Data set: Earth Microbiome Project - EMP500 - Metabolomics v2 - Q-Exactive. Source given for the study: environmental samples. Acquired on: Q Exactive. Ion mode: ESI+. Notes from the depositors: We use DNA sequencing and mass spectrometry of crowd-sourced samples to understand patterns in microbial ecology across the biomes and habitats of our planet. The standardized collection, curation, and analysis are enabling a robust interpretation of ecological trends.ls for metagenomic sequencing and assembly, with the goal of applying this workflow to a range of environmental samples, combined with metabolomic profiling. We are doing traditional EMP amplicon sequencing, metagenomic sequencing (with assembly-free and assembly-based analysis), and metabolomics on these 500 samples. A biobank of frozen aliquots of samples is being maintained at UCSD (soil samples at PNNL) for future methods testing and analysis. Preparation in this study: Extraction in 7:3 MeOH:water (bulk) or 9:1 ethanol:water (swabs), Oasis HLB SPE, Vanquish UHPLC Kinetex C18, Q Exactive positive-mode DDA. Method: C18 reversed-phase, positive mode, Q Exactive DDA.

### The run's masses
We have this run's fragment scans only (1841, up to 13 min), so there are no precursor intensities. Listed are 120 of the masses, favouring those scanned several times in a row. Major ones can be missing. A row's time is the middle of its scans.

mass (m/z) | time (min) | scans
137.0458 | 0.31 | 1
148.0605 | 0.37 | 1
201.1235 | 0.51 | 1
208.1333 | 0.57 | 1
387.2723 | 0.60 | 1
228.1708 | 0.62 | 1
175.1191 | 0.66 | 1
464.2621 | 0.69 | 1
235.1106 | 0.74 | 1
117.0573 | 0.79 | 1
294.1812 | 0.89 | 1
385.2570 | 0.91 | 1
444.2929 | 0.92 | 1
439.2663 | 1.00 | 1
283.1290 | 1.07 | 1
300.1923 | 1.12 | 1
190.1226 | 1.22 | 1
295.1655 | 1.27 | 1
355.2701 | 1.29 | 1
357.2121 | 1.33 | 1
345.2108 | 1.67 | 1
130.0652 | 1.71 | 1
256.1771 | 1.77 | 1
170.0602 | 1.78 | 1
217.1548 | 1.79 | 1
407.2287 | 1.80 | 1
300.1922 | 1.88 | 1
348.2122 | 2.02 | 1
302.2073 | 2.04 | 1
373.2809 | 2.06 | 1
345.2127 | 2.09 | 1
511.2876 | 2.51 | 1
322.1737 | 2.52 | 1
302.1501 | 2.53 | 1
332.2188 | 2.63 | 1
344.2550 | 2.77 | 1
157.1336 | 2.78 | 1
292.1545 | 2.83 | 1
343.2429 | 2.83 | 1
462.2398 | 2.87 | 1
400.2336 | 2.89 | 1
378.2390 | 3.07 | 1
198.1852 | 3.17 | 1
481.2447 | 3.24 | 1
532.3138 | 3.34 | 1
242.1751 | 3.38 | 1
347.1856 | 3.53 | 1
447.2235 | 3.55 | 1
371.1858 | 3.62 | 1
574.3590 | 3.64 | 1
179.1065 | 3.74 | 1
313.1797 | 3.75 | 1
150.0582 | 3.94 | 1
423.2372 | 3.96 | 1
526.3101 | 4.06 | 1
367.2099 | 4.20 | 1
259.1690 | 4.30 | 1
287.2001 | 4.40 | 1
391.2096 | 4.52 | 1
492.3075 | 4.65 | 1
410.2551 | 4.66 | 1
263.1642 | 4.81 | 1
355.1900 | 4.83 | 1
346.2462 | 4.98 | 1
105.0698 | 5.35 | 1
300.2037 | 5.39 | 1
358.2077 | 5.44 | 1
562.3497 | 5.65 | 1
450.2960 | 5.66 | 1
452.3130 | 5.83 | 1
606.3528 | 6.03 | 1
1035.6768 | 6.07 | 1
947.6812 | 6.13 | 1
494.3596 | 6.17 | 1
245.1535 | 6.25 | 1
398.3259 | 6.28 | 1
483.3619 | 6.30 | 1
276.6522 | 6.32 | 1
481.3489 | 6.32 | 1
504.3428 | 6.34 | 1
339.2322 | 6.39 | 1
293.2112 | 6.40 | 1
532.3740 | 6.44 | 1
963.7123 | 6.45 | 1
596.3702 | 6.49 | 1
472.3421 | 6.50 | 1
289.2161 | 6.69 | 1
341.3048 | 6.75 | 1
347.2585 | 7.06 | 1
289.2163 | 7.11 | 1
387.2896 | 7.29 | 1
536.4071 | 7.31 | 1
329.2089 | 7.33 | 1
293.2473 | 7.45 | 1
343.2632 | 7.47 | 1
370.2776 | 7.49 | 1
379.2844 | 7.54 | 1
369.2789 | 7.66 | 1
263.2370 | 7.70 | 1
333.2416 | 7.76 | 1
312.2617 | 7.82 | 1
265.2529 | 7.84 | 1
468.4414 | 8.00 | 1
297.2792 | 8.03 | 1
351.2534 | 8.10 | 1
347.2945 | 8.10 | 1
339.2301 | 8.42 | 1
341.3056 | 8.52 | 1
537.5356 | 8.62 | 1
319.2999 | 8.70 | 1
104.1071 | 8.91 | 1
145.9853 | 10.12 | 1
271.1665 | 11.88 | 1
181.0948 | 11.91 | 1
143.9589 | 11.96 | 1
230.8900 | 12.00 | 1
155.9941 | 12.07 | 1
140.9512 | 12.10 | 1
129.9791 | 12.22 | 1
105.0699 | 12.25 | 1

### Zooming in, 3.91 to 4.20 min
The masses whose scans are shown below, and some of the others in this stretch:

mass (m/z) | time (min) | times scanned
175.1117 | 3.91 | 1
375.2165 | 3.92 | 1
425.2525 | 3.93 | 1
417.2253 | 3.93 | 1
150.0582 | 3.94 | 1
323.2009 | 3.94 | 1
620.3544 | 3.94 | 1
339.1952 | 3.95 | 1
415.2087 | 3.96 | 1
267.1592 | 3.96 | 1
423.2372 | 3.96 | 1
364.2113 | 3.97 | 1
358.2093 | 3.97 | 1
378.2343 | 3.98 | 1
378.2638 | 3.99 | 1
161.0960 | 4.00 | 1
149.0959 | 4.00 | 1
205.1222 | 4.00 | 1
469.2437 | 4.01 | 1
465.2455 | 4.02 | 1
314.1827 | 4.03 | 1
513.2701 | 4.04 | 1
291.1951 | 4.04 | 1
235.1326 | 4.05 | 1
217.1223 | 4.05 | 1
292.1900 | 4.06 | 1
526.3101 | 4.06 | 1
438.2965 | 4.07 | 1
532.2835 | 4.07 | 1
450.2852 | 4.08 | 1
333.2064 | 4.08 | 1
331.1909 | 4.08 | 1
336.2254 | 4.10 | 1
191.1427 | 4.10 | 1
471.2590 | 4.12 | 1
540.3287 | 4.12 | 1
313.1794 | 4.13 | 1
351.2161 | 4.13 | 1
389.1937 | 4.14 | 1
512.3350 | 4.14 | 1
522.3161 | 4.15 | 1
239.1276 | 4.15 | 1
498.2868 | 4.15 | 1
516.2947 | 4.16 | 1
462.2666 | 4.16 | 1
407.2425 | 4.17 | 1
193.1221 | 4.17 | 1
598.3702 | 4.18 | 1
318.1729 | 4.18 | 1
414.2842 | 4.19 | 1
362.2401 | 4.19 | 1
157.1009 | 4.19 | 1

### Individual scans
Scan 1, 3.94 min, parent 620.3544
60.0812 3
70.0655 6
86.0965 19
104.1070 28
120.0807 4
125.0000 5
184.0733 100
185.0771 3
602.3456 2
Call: Best ion formula, uncertain: C30H55NO10P+. A better scan would help confirm this. Confidence 0.69.
Peak assignments:
- 184.0733: C5H15NO4P+
- 125.0000: C2H6O4P+
- 104.1070: C5H14NO+
- 86.0965: C5H12N+
- 70.0655: C4H8N+

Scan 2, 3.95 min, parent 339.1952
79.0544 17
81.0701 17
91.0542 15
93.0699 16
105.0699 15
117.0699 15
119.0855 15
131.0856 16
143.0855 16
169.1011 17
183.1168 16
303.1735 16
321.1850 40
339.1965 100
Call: Composition C22H27O3+; not identified further. Confidence 1.00.
Peak assignments:
- 339.1965: precursor
- 321.1850: C22H25O2+ (loss of H2O)
- 303.1735: C22H23O+ (loss of 2 H2O)
- 183.1168: C14H15+
- 169.1011: C13H13+
- 143.0855: C11H11+
- 131.0856: C10H11+
- 119.0855: C9H11+
- 117.0699: C9H9+
- 105.0699: C8H9+
- 93.0699: C7H9+
- 91.0542: C7H7+
- 81.0701: C6H9+
- 79.0544: C6H7+

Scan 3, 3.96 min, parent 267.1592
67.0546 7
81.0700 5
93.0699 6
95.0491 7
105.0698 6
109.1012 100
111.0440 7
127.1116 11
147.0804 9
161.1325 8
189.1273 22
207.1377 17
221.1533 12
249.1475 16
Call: Composition C15H23O4+; not identified further. Confidence 1.00.
Peak assignments:
- 249.1475: C15H21O3+ (loss of H2O)
- 221.1533: C14H21O2+ (loss of CH2O2)
- 207.1377: C13H19O2+ (loss of C2H4O2)
- 189.1273: C13H17O+ (loss of C2H6O3)
- 161.1325: C12H17+
- 147.0804: C10H11O+
- 127.1116: C8H15O+
- 111.0440: C6H7O2+
- 109.1012: C8H13+
- 105.0698: C8H9+
- 95.0491: C6H7O+
- 93.0699: C7H9+
- 81.0700: C6H9+
- 67.0546: C5H7+

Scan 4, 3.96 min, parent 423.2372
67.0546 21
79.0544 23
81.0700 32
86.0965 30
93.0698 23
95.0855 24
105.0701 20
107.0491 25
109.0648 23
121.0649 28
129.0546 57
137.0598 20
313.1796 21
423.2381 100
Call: Small ions: 129.0546 C6H9O3+, 121.0649 C8H9O+, 109.0648 C7H9O+, 107.0491 C7H7O+, 105.0701 C8H9+, 95.0855 C7H11+, 93.0698 C7H9+, 86.0965 C5H12N+, 81.0700 C6H9+, 79.0544 C6H7+, 67.0546 C5H7+. No formula scored well. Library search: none.

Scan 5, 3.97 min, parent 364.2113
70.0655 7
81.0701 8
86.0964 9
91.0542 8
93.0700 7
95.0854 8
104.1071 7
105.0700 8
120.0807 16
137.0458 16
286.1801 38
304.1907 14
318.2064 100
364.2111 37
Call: Likely formula C20H29NO5 ([M+H]+, ion C20H30NO5+). Confidence 0.93. Likely class: Carboxylic acids and derivatives.
Peak assignments:
- 364.2111: precursor
- 318.2064: C19H28NO3+ (loss of CH2O2)
- 304.1907: C18H26NO3+ (loss of C2H4O2)
- 286.1801: C18H24NO2+ (loss of C2H6O3)
- 120.0807: C8H10N+
- 105.0700: C8H9+
- 104.1071: C5H14NO+
- 95.0854: C7H11+
- 93.0700: C7H9+
- 91.0542: C7H7+
- 86.0964: C5H12N+
- 81.0701: C6H9+
- 70.0655: C4H8N+

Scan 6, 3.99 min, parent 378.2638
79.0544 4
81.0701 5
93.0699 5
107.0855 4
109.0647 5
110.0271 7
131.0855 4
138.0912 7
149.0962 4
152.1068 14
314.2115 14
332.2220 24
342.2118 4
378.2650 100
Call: Best ion formula, uncertain: C22H36NO4+. Confidence 0.83.
Peak assignments:
- 378.2650: precursor
- 332.2220: C20H30NO3+ (loss of C2H6O)
- 314.2115: C20H28NO2+
- 152.1068: C9H14NO+
- 149.0962: C10H13O+
- 138.0912: C8H12NO+
- 131.0855: C10H11+
- 109.0647: C7H9O+
- 107.0855: C8H11+
- 93.0699: C7H9+
- 81.0701: C6H9+
- 79.0544: C6H7+

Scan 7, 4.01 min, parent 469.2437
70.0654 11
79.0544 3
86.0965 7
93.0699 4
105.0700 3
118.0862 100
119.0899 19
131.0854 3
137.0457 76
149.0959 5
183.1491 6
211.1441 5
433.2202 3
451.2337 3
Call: Best ion formula, uncertain: C25H33N4O5+. A better scan would help confirm this. Confidence 0.59.
Peak assignments:
- 211.1441: C11H19N2O2+
- 183.1491: C10H19N2O+
- 149.0959: C10H13O+
- 137.0457: C5H5N4O+
- 118.0862: C5H12NO2+
- 86.0965: C5H12N+
- 70.0654: C4H8N+

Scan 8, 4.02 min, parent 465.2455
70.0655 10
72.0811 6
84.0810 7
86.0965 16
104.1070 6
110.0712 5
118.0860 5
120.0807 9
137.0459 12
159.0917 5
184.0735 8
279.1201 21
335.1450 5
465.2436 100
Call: C21H33N6O6+ fits the precursor's mass; [M+H]+ of C21H32N6O6. Structure not assigned.
Peak assignments:
- 465.2436: precursor
- 335.1450: C14H19N6O4+
- 279.1201: C11H15N6O3+
- 159.0917: C10H11N2+
- 137.0459: C5H5N4O+
- 120.0807: C8H10N+
- 118.0860: C5H12NO2+
- 110.0712: C5H8N3+
- 104.1070: C5H14NO+
- 86.0965: C5H12N+
- 84.0810: C5H10N+
- 72.0811: C4H10N+
- 70.0655: C4H8N+

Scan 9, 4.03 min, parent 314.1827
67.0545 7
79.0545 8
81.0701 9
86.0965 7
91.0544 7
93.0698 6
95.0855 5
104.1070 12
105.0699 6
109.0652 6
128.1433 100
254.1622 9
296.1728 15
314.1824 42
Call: Best ion formula, uncertain: C20H25O3+. The selected precursor is its M+1 isotope peak.

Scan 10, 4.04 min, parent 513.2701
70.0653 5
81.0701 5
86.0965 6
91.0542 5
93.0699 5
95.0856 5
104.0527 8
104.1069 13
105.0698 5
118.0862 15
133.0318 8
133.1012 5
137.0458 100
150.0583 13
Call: Small ions: 137.0458 C5H5N4O+, 118.0862 C5H12NO2+, 104.1069 C5H14NO+, 93.0699 C7H9+, 91.0542 C7H7+, 86.0965 C5H12N+. No formula scored well. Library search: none.

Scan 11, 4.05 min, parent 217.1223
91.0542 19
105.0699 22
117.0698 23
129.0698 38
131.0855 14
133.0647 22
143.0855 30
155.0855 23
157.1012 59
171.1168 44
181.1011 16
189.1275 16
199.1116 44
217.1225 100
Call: Neutral losses: H2O to 199.1116, CO to 189.1275, CH2O2 to 171.1168, C2H4O2 to 157.1012. Small ions: 171.1168 C13H15+, 157.1012 C12H13+, 155.0855 C12H11+, 143.0855 C11H11+, 131.0855 C10H11+, 129.0698 C10H9+, 117.0698 C9H9+, 105.0699 C8H9+, 91.0542 C7H7+. No formula scored well. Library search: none.

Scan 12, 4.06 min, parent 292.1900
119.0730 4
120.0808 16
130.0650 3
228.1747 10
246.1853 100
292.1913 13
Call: Likely formula C17H25NO3 ([M+H]+, ion C17H26NO3+). Confidence 0.98.
Peak assignments:
- 292.1913: precursor
- 246.1853: C16H24NO+ (loss of CH2O2)
- 228.1747: C16H22N+ (loss of CH2O2 + H2O)
- 120.0808: C8H10N+
Candidates for C17H25NO3 [M+H]+, with the chance of each:
- 20% CCCCCCC(=O)CNC(Cc1ccccc1)C(=O)O (in silico)
- 80% other

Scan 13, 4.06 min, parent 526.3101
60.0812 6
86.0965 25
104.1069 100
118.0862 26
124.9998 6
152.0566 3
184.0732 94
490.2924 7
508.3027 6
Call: Small ions: 118.0862 C5H12NO2+, 104.1069 C5H14NO+, 86.0965 C5H12N+, 60.0812 C3H10N+. Ranked ion formulas (unconfirmed): C26H44N3O8+ 0.15. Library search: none.

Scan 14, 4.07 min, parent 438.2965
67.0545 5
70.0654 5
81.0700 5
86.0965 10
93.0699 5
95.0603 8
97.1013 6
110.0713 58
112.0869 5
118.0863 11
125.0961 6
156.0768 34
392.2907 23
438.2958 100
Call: Likely formula C23H39N3O5 ([M+H]+, ion C23H40N3O5+). Confidence 0.88.
Peak assignments:
- 438.2958: precursor
- 392.2907: C22H38N3O3+ (loss of CH2O2)
- 156.0768: C6H10N3O2+
- 125.0961: C8H13O+
- 118.0863: C5H12NO2+
- 112.0869: C5H10N3+
- 110.0713: C5H8N3+
- 97.1013: C7H13+
- 95.0603: C5H7N2+
- 93.0699: C7H9+
- 86.0965: C5H12N+
- 81.0700: C6H9+
- 70.0654: C4H8N+
- 67.0545: C5H7+
Candidates for C23H39N3O5 [M+H]+, with the chance of each:
- 12% O=C(O)CCCCCCCCCCCCCCCC(=O)NC(Cc1cnc[nH]1)C(=O)O (in silico)
- 4% CCCCCCCCOC(=O)CCCCCCCC(=O)NC(Cc1cnc[nH]1)C(=O)O (in silico)
- 84% other

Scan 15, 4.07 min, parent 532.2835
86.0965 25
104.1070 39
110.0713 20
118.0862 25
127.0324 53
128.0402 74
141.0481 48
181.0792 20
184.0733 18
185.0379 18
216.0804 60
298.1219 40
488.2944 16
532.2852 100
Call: Neutral losses: CO2 to 488.2944. Small ions: 118.0862 C5H12NO2+, 110.0713 C5H8N3+, 104.1070 C5H14NO+, 86.0965 C5H12N+. Ranked ion formulas (unconfirmed): C28H42N3O5S+ 0.30. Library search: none.

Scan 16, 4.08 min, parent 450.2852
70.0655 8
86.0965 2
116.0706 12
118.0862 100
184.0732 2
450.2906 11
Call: Best ion formula, uncertain: C25H40NO6+. Confidence 0.87.
Peak assignments:
- 118.0862: C5H12NO2+
- 116.0706: C5H10NO2+
- 70.0655: C4H8N+

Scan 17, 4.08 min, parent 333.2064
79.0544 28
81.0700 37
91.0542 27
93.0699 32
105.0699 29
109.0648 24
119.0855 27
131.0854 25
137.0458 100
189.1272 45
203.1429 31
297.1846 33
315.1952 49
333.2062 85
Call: Composition C20H29O4+; not identified further. Confidence 1.00.
Peak assignments:
- 333.2062: precursor
- 315.1952: C20H27O3+ (loss of H2O)
- 297.1846: C20H25O2+ (loss of 2 H2O)
- 203.1429: C14H19O+
- 189.1272: C13H17O+
- 131.0854: C10H11+
- 119.0855: C9H11+
- 109.0648: C7H9O+
- 105.0699: C8H9+
- 93.0699: C7H9+
- 91.0542: C7H7+
- 81.0700: C6H9+
- 79.0544: C6H7+

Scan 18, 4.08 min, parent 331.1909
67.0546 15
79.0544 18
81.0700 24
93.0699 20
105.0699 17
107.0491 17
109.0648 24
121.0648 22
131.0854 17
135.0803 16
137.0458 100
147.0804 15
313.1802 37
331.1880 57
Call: Neutral losses: H2O to 313.1802. Small ions: 135.0803 C9H11O+, 131.0854 C10H11+, 121.0648 C8H9O+, 109.0648 C7H9O+, 107.0491 C7H7O+, 105.0699 C8H9+, 93.0699 C7H9+, 81.0700 C6H9+, 79.0544 C6H7+, 67.0546 C5H7+. No formula scored well. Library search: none.

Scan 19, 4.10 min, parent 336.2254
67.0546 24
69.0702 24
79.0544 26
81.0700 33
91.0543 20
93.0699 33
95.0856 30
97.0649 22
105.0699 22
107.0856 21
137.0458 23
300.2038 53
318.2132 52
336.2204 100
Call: Neutral losses: 2 H2O to 300.2038. Small ions: 107.0856 C8H11+, 105.0699 C8H9+, 97.0649 C6H9O+, 95.0856 C7H11+, 93.0699 C7H9+, 91.0543 C7H7+, 81.0700 C6H9+, 79.0544 C6H7+, 69.0702 C5H9+, 67.0546 C5H7+. No formula scored well. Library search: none.

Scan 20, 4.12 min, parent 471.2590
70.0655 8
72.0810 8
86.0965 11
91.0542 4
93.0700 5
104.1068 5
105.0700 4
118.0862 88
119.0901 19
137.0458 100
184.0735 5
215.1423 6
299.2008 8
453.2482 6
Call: Best ion formula, uncertain: C23H36N4NaO5+. Another ion of the same compound would help confirm this. Confidence 0.54.
Peak assignments:
- 453.2482: C23H34N4NaO4+ (loss of H2O)
- 299.2008: C20H27O2+
- 215.1423: C15H19O+
- 137.0458: C5H5N4O+
- 118.0862: C5H12NO2+
- 105.0700: C8H9+
- 104.1068: C5H14NO+
- 93.0700: C7H9+
- 91.0542: C7H7+
- 86.0965: C5H12N+
- 72.0810: C4H10N+
- 70.0655: C4H8N+

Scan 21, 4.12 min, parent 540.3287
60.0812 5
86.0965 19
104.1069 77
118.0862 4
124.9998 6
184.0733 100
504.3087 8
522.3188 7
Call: Likely formula C25H50NO9P ([M+H]+, ion C25H51NO9P+). Confidence 0.83. Likely class: Glycerophospholipids.
Peak assignments:
- 522.3188: C25H49NO8P+ (loss of H2O)
- 504.3087: C25H47NO7P+ (loss of 2 H2O)
- 184.0733: C5H15NO4P+
- 124.9998: C2H6O4P+
- 118.0862: C5H12NO2+
- 104.1069: C5H14NO+
- 86.0965: C5H12N+
- 60.0812: C3H10N+

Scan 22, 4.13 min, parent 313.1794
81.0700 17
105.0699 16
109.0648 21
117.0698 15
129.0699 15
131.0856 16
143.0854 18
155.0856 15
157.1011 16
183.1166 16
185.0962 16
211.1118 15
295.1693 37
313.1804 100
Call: Level 3: related to the [M+H]+ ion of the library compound, CCCCC=CC=CC1=C(C=CCCCCC(=O)O)CCC1=O, with -H4 (-4.0313 Da). 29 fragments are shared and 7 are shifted. Likely C20H24O3, observed as [M+H]+. The scaffold is a hypothesis.
Peak assignments:
- 313.1804: precursor
- 295.1693: C20H23O2+ (loss of H2O)
- 211.1118: C15H15O+
- 185.0962: C13H13O+
- 183.1166: C14H15+
- 157.1011: C12H13+
- 155.0856: C12H11+
- 143.0854: C11H11+
- 131.0856: C10H11+
- 129.0699: C10H9+
- 117.0698: C9H9+
- 105.0699: C8H9+
- 81.0700: C6H9+

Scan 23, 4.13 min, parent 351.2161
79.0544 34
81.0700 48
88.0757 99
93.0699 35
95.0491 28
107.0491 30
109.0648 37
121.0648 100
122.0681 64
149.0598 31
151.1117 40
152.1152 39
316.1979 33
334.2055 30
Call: Composition C20H31O5+; not identified further. Confidence 0.95.
Peak assignments:
- 151.1117: C10H15O+
- 149.0598: C9H9O2+
- 121.0648: C8H9O+
- 109.0648: C7H9O+
- 107.0491: C7H7O+
- 95.0491: C6H7O+
- 93.0699: C7H9+
- 81.0700: C6H9+
- 79.0544: C6H7+

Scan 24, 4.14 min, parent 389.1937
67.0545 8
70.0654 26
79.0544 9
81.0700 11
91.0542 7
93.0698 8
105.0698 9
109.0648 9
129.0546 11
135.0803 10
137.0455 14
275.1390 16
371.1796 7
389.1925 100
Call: Small ions: 135.0803 C9H11O+, 129.0546 C6H9O3+, 109.0648 C7H9O+, 105.0698 C8H9+, 93.0698 C7H9+, 91.0542 C7H7+, 81.0700 C6H9+, 79.0544 C6H7+, 70.0654 C4H8N+, 67.0545 C5H7+. No formula scored well. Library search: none.

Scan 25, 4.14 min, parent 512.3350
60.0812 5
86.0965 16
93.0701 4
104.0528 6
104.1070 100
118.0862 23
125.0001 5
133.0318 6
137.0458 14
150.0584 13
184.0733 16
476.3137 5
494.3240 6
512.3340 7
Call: Best ion formula, uncertain: C24H51NO8P+. Confidence 0.53.
Peak assignments:
- 512.3340: precursor
- 494.3240: C24H49NO7P+ (loss of H2O)
- 476.3137: C24H47NO6P+ (loss of 2 H2O)
- 184.0733: C5H15NO4P+
- 125.0001: C2H6O4P+
- 118.0862: C5H12NO2+
- 104.1070: C5H14NO+
- 86.0965: C5H12N+
- 60.0812: C3H10N+

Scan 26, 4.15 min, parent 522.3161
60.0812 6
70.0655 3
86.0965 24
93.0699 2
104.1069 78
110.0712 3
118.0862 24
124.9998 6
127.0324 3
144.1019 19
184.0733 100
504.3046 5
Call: Appears at about the same time as scan 21, and together they fit one molecule, C25H50NO9P, as [M+H]+ there and [M+H-H2O]+ here. Going by this scan only: Small ions: 144.1019 C7H14NO2+, 118.0862 C5H12NO2+, 104.1069 C5H14NO+, 86.0965 C5H12N+, 60.0812 C3H10N+. Ranked ion formulas (unconfirmed): C27H44N3O7+ 0.30. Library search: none.

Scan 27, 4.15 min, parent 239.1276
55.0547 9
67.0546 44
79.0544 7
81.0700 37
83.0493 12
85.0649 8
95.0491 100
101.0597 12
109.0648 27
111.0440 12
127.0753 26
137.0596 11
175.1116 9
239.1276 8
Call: Composition C13H19O4+; not identified further. Confidence 1.00.
Peak assignments:
- 239.1276: precursor
- 175.1116: C12H15O+ (loss of CH2O2 + H2O)
- 137.0596: C8H9O2+
- 127.0753: C7H11O2+
- 111.0440: C6H7O2+
- 109.0648: C7H9O+
- 101.0597: C5H9O2+
- 95.0491: C6H7O+
- 85.0649: C5H9O+
- 83.0493: C5H7O+
- 81.0700: C6H9+
- 79.0544: C6H7+
- 67.0546: C5H7+
- 55.0547: C4H7+

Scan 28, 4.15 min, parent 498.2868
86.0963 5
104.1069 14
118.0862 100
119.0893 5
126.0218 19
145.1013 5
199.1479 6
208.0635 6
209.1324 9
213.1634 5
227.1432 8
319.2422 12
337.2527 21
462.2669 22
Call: Neutral losses: 2 H2O to 462.2669. Small ions: 118.0862 C5H12NO2+, 104.1069 C5H14NO+. Ranked ion formulas (unconfirmed): C26H44NO6S+ 0.39. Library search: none.

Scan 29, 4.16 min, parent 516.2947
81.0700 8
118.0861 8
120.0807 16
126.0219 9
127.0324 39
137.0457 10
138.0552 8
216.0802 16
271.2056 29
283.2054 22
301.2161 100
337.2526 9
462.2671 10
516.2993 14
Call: Small ions: 138.0552 C7H8NO2+, 137.0457 C5H5N4O+, 120.0807 C8H10N+, 118.0861 C5H12NO2+, 81.0700 C6H9+. No formula scored well. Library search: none.

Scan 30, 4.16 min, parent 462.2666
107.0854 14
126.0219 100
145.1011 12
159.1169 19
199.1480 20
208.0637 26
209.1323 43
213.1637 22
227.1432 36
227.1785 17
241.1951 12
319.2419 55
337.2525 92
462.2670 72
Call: Best ion formula, uncertain: C26H40NO4S+. Confidence 0.64.
Peak assignments:
- 462.2670: precursor
- 337.2525: C24H33O+
- 319.2419: C24H31+
- 241.1951: C18H25+
- 227.1785: C17H23+
- 227.1432: C16H19O+
- 213.1637: C16H21+
- 209.1323: C16H17+
- 208.0637: C7H14NO4S+
- 199.1480: C15H19+
- 159.1169: C12H15+
- 145.1011: C11H13+
- 126.0219: C2H8NO3S+
- 107.0854: C8H11+

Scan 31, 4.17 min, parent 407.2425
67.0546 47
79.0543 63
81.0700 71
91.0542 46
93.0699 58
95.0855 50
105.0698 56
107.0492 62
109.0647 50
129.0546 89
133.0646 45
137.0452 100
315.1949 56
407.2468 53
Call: Likely formula C23H34O6 ([M+H]+, ion C23H35O6+). Confidence 0.82.
Peak assignments:
- 407.2468: precursor
- 315.1949: C20H27O3+ (loss of C3H8O3)
- 137.0452: C4H9O5+
- 133.0646: C9H9O+
- 129.0546: C6H9O3+
- 109.0647: C7H9O+
- 107.0492: C7H7O+
- 105.0698: C8H9+
- 95.0855: C7H11+
- 93.0699: C7H9+
- 91.0542: C7H7+
- 81.0700: C6H9+
- 79.0543: C6H7+
- 67.0546: C5H7+

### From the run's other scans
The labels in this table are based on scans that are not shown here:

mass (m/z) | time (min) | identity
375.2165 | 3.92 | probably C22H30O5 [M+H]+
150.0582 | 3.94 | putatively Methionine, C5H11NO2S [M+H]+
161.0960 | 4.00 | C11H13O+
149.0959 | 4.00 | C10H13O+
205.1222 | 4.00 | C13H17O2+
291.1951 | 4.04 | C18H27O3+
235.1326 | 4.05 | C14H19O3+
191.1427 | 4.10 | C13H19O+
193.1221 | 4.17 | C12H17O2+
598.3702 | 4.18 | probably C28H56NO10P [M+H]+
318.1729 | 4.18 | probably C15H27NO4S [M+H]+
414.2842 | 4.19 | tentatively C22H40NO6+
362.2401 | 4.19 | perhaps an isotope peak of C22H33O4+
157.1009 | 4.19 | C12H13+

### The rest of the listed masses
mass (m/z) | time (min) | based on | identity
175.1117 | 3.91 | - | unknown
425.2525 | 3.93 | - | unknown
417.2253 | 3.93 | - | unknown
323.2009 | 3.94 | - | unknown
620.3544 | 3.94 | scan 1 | tentatively C30H55NO10P+
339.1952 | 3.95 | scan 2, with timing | probably [M+H-2H2O]+ of the molecule that gives 375.2165 (C22H30O5)
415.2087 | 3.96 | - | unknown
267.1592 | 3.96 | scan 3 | C15H23O4+
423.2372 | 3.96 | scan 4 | unknown
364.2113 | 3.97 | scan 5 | probably C20H29NO5 [M+H]+
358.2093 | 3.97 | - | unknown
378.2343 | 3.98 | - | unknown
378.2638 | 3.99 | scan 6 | tentatively C22H36NO4+
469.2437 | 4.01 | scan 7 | tentatively C25H33N4O5+
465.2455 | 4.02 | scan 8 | probably C21H32N6O6 [M+H]+
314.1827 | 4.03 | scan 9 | perhaps an isotope peak of C20H25O3+
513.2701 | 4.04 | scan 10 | unknown
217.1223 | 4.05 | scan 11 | unknown
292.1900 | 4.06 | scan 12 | probably C17H25NO3 [M+H]+
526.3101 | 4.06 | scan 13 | unknown
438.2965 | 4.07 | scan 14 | probably C23H39N3O5 [M+H]+
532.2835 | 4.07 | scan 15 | unknown
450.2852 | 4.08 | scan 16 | tentatively C25H40NO6+
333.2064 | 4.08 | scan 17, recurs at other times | C20H29O4+ (perhaps background, or a peak's tail)
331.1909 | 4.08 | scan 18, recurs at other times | unknown (perhaps background, or a peak's tail)
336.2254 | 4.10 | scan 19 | unknown
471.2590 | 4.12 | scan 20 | tentatively C23H36N4NaO5+
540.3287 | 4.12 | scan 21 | probably C25H50NO9P [M+H]+
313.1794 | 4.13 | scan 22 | probably C20H24O3 [M+H]+
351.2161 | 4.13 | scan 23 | C20H31O5+
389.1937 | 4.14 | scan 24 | unknown
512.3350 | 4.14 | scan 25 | tentatively C24H51NO8P+
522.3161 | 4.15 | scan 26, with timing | probably [M+H-H2O]+ of the molecule that gives 540.3287 (C25H50NO9P)
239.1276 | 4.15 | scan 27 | C13H19O4+
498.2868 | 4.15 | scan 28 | unknown
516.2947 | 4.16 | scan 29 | unknown
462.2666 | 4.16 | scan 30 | tentatively C26H40NO4S+
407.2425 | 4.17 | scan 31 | probably C23H34O6 [M+H]+

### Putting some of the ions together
- At 3.92 min, 2 masses probably come from one molecule, C22H30O5: 375.2165 [M+H]+ and 339.1952 [M+H-2H2O]+.
- At 4.12 min, 2 masses probably come from one molecule, C25H50NO9P: 540.3287 [M+H]+ and 522.3161 [M+H-H2O]+.